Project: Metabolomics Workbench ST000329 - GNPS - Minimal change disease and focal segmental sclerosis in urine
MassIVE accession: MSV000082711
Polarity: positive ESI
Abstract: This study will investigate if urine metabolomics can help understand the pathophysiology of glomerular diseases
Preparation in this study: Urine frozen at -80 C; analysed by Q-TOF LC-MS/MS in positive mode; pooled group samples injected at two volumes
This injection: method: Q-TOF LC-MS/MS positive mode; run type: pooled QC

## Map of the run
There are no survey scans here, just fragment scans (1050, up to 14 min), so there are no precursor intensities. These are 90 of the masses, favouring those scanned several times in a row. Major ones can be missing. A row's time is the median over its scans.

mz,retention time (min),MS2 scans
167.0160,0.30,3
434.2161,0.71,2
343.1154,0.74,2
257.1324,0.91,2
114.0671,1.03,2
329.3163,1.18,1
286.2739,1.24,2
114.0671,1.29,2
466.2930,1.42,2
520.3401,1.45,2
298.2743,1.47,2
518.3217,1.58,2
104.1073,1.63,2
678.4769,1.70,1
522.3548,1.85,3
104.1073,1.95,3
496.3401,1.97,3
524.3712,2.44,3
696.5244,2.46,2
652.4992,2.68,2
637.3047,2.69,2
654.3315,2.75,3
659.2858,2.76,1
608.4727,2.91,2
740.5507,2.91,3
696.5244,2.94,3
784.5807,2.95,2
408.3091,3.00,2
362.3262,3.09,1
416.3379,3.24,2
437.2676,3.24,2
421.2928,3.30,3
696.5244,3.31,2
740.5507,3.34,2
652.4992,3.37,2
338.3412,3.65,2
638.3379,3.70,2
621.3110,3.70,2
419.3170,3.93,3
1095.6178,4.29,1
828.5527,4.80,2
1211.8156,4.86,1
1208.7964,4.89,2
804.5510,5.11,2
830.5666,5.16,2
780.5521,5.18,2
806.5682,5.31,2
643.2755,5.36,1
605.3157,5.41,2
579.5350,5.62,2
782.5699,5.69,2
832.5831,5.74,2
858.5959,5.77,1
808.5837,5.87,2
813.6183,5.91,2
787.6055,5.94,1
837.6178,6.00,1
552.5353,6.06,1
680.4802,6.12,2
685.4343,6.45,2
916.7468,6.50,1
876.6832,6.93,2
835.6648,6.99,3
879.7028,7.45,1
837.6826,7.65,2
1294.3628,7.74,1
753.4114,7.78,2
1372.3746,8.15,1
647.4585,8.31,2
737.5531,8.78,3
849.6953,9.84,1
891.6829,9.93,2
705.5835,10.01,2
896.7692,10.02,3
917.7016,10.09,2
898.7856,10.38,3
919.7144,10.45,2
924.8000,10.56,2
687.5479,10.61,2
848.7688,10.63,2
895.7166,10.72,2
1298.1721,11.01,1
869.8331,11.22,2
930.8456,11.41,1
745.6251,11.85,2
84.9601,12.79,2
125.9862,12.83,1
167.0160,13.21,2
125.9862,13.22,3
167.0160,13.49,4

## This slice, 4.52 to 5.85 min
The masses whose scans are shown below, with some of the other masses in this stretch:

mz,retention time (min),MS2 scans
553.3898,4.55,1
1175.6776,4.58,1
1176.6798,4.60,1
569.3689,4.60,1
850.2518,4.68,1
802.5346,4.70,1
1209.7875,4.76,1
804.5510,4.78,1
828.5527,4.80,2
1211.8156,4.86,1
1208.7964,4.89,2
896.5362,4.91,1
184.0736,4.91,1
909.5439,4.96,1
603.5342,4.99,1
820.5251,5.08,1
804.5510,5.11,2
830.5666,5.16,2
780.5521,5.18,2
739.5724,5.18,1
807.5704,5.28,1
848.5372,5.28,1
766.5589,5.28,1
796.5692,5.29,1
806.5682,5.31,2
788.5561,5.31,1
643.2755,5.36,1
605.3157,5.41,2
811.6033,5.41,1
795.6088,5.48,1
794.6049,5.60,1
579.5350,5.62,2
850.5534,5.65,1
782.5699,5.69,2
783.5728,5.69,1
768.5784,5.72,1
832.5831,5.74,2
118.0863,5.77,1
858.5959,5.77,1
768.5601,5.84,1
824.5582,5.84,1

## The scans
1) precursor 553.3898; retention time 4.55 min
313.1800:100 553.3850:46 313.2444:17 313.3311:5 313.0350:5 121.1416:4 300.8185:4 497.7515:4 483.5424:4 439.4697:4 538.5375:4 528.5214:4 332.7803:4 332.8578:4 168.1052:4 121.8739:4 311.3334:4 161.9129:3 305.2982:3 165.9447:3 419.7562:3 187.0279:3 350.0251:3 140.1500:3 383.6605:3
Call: Likely CCCCCCCCCCCCOC(=O)CCSCCC(=O)OCCCCCCC(O)CCCCC or a close isomer (C30H58O5S, [M+Na]+). Another ion of the same compound would help confirm this. Estimated probability 0.80.
Peaks:
  313.1800 C15H30NaO3S+
  553.3850 C30H58NaO5S+ (precursor)

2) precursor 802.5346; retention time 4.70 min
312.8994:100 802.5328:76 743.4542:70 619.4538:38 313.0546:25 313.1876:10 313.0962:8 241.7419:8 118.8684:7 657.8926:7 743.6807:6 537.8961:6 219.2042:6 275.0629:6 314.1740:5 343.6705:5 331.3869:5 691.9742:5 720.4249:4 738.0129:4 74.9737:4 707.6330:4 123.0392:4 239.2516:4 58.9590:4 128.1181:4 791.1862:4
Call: Tentative composition C44H78NNaO8P+. This scan alone may not settle the call.

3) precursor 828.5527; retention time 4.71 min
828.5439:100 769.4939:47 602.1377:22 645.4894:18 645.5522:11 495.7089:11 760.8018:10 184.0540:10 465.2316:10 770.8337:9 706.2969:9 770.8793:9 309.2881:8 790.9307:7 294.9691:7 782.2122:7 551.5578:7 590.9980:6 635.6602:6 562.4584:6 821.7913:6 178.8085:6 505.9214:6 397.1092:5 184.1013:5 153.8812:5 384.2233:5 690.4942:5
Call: Tentative composition C46H80NNaO8P+. This scan alone may not settle the call.

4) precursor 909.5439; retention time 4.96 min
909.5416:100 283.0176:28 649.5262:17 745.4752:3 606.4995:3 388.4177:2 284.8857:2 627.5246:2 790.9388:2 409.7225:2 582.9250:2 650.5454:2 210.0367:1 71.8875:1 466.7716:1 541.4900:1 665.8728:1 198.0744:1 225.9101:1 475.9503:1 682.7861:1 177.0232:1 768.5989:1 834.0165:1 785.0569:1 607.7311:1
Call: Tentative composition C47H83NaO13P+. Estimated probability 0.58.
Peaks:
  283.0176 C6H13NaO9P+
  745.4752 C41H71NaO8P+
  909.5416 C47H83NaO13P+ (precursor)

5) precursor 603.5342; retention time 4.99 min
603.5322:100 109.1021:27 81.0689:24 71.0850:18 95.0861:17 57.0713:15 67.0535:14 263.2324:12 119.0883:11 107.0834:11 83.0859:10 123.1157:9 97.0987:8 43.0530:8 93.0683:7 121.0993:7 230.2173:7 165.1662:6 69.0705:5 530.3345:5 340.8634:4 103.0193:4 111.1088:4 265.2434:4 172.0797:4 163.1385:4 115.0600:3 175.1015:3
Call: Tentative composition C39H71O4+. The call may need more than this one scan.

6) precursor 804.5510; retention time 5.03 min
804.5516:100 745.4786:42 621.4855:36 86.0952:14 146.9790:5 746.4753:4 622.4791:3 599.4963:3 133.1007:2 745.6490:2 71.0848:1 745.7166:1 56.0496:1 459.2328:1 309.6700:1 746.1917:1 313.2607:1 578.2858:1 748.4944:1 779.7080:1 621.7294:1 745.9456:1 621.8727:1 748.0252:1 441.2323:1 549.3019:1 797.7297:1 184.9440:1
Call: Likely formula C44H80NO8P ([M+Na]+, ion C44H80NNaO8P+). Estimated probability 0.70.
Peaks:
  86.0952 C5H12N+
  133.1007 C10H13+
  599.4963 C37H68NaO4+
  745.4786 C41H71NaO8P+ loss of C3H9N
  804.5516 C44H80NNaO8P+ (precursor)

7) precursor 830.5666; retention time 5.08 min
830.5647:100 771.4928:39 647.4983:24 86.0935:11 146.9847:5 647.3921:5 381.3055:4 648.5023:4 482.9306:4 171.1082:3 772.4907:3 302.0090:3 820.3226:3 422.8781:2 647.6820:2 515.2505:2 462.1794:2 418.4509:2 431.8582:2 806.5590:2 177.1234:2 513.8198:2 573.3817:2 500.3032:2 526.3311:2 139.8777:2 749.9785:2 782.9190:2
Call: Probably PC 38:5, C46H82NO8P, as [M+Na]+. Estimated probability 0.74.
Peaks:
  177.1234 C10H18NaO+
  515.2505 C27H41NaO6P+
  647.3921 C34H59NNaO7P+•
  771.4928 C43H73NaO8P+ loss of C3H9N
  830.5647 C46H82NNaO8P+ (precursor)

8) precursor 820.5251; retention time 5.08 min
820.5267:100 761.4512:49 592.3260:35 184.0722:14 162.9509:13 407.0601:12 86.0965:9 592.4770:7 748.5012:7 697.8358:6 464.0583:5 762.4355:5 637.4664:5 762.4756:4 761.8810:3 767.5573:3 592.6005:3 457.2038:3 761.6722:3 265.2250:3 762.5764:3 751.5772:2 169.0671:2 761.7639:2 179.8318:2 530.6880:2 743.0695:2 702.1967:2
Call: Appears at about the same time as scan 6, and the two masses fit one molecule, C44H80NO8P, as [M+Na]+ there and [M+K]+ here. From this scan alone: Losses from the precursor: C3H9N to 761.4512. Formula: undetermined. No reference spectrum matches.

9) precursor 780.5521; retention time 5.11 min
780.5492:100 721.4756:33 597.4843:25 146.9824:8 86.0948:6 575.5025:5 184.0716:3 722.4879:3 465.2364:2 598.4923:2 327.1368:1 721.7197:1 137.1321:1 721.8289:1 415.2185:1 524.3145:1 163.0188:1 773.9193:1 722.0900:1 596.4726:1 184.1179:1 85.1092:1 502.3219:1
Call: Likely formula C42H80NO8P ([M+Na]+, ion C42H80NNaO8P+). Estimated probability 0.95.
Peaks:
  465.2364 C23H39NaO6P+
  575.5025 C37H67O4+
  721.4756 C39H71NaO8P+ loss of C3H9N
  780.5492 C42H80NNaO8P+ (precursor)

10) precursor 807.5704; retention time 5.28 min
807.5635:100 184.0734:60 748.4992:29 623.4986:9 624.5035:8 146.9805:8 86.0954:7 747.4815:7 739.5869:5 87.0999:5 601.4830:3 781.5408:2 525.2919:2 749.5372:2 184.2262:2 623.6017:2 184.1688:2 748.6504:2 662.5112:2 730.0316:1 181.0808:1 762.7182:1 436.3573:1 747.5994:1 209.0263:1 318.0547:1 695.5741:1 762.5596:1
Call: Tentative composition C44H82NNaO8P+. Estimated probability 0.87. Class: Glycerophospholipids. What was isolated is the M+1 isotope of that ion.

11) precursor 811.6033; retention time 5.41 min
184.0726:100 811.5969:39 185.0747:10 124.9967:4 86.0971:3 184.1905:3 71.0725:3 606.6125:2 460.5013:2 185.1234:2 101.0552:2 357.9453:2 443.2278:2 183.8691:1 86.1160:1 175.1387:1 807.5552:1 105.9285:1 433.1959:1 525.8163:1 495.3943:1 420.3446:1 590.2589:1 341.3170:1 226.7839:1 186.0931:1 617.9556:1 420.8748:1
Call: A weak lead: PC 38:4, C46H84NO8P, [M+H]+. What was isolated is the M+1 isotope of that ion. Estimated probability 0.61.

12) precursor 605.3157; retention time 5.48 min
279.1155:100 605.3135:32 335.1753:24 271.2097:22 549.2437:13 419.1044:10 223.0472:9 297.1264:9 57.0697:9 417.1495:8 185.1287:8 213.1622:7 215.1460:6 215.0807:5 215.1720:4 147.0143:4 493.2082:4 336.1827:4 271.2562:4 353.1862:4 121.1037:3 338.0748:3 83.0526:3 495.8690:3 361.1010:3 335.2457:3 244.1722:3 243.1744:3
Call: Likely formula C33H50O6P2 ([M+H]+, ion C33H51O6P2+). This scan alone may not settle the call. Estimated probability 0.73.
Peaks:
  57.0697 C4H9+
  213.1622 C16H21+
  279.1155 C22H15+
  297.1264 C22H17O+
  335.1753 C19H28O3P+
  605.3135 C33H51O6P2+ (precursor)

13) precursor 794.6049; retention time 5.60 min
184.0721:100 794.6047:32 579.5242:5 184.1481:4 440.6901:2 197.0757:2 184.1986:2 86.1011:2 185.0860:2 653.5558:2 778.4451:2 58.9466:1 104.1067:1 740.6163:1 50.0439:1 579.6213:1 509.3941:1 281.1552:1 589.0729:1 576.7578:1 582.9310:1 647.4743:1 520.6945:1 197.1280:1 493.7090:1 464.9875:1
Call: Lipid: PC O-38:5 (C46H84NO7P, [M+H]+).
Peaks:
  184.0721 C5H15NO4P+
  794.6047 C46H85NO7P+ (precursor)

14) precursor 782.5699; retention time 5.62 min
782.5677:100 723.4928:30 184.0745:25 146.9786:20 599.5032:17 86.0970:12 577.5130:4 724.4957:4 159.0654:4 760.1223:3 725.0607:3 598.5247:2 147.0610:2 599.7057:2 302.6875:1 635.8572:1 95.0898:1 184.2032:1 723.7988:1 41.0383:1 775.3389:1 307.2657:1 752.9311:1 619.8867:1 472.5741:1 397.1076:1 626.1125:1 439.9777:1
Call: Composition C42H82NNaO8P+; not identified further. Estimated probability 0.97. Class: Glycerophospholipids.
Peaks:
  86.0970 C5H12N+
  159.0654 C7H11O4+
  577.5130 C35H70NaO4+
  598.5247 C34H74NNaO3P+
  599.5032 C39H67O4+
  723.4928 C39H73NaO8P+ loss of C3H9N
  782.5677 C42H82NNaO8P+ (precursor)

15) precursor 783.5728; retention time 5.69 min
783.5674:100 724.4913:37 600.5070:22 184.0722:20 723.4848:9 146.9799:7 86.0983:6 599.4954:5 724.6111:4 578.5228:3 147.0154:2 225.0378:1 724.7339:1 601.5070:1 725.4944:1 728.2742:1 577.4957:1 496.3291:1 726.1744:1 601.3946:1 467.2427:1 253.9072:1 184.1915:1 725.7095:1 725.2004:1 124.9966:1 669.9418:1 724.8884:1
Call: Tentative composition C42H82NNaO8P+. What was isolated is the M+1 isotope of that ion.

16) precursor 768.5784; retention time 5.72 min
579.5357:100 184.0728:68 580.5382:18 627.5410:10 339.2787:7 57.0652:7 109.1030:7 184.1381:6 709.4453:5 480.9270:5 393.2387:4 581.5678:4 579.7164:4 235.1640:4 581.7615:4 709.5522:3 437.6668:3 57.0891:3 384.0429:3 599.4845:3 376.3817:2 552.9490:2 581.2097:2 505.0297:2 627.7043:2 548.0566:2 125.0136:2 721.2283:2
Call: Precursor ion composition C40H83NO10P+; no structure assigned.
Peaks:
  184.0728 C5H15NO4P+

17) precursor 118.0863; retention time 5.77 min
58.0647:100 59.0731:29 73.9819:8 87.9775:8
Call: Composition C5H12NO2+; not identified further. Estimated probability 1.00.
Peaks:
  58.0647 C3H8N+ loss of C2H4O2

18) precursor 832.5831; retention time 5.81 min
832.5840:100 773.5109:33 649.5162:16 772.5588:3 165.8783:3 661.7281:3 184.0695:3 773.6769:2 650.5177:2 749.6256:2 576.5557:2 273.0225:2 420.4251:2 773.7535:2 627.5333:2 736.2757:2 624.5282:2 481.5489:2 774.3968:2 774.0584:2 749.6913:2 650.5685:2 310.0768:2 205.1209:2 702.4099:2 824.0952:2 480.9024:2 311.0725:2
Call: Tentative composition C46H84NNaO8P+.

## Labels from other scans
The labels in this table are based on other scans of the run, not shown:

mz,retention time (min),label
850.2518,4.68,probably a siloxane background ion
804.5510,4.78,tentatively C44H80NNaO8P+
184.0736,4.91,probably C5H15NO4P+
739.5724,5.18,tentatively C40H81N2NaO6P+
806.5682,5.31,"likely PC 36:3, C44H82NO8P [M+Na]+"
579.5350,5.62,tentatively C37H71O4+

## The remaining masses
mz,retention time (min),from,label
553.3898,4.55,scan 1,"likely CCCCCCCCCCCCOC(=O)CCSCCC(=O)OCCCCCCC(O)CCCCC or an isomer, C30H58O5S [M+Na]+, usually a lab contaminant"
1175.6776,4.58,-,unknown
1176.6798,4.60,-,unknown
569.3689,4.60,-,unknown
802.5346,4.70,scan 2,tentatively C44H78NNaO8P+
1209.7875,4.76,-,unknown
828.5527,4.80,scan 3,tentatively C46H80NNaO8P+
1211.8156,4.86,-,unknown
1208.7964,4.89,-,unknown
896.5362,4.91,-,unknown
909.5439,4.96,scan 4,tentatively C47H83NaO13P+
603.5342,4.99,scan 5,tentatively C39H71O4+
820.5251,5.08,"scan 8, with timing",probably [M+K]+ of the molecule that gives 804.5510 (C44H80NO8P)
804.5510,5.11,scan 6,probably C44H80NO8P [M+Na]+
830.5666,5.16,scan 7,"likely PC 38:5, C46H82NO8P [M+Na]+"
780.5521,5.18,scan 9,probably C42H80NO8P [M+Na]+
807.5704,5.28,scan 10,perhaps an isotope peak of C44H82NNaO8P+
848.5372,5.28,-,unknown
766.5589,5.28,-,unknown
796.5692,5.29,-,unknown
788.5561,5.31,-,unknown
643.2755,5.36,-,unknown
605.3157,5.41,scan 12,probably C33H50O6P2 [M+H]+
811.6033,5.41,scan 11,perhaps an isotope peak of C46H85NO8P+
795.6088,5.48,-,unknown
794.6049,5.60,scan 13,"PC O-38:5, C46H84NO7P [M+H]+"
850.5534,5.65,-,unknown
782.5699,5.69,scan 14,C42H82NNaO8P+
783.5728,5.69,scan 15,perhaps an isotope peak of C42H82NNaO8P+
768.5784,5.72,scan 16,C40H83NO10P+
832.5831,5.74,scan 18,tentatively C46H84NNaO8P+
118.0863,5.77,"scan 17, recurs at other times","C5H12NO2+ (perhaps background, or a peak's tail)"
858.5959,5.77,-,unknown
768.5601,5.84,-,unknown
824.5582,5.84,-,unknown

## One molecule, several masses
- At 5.11 min, 2 masses probably come from one molecule, C44H80NO8P: 804.5510 [M+Na]+ and 820.5251 [M+K]+.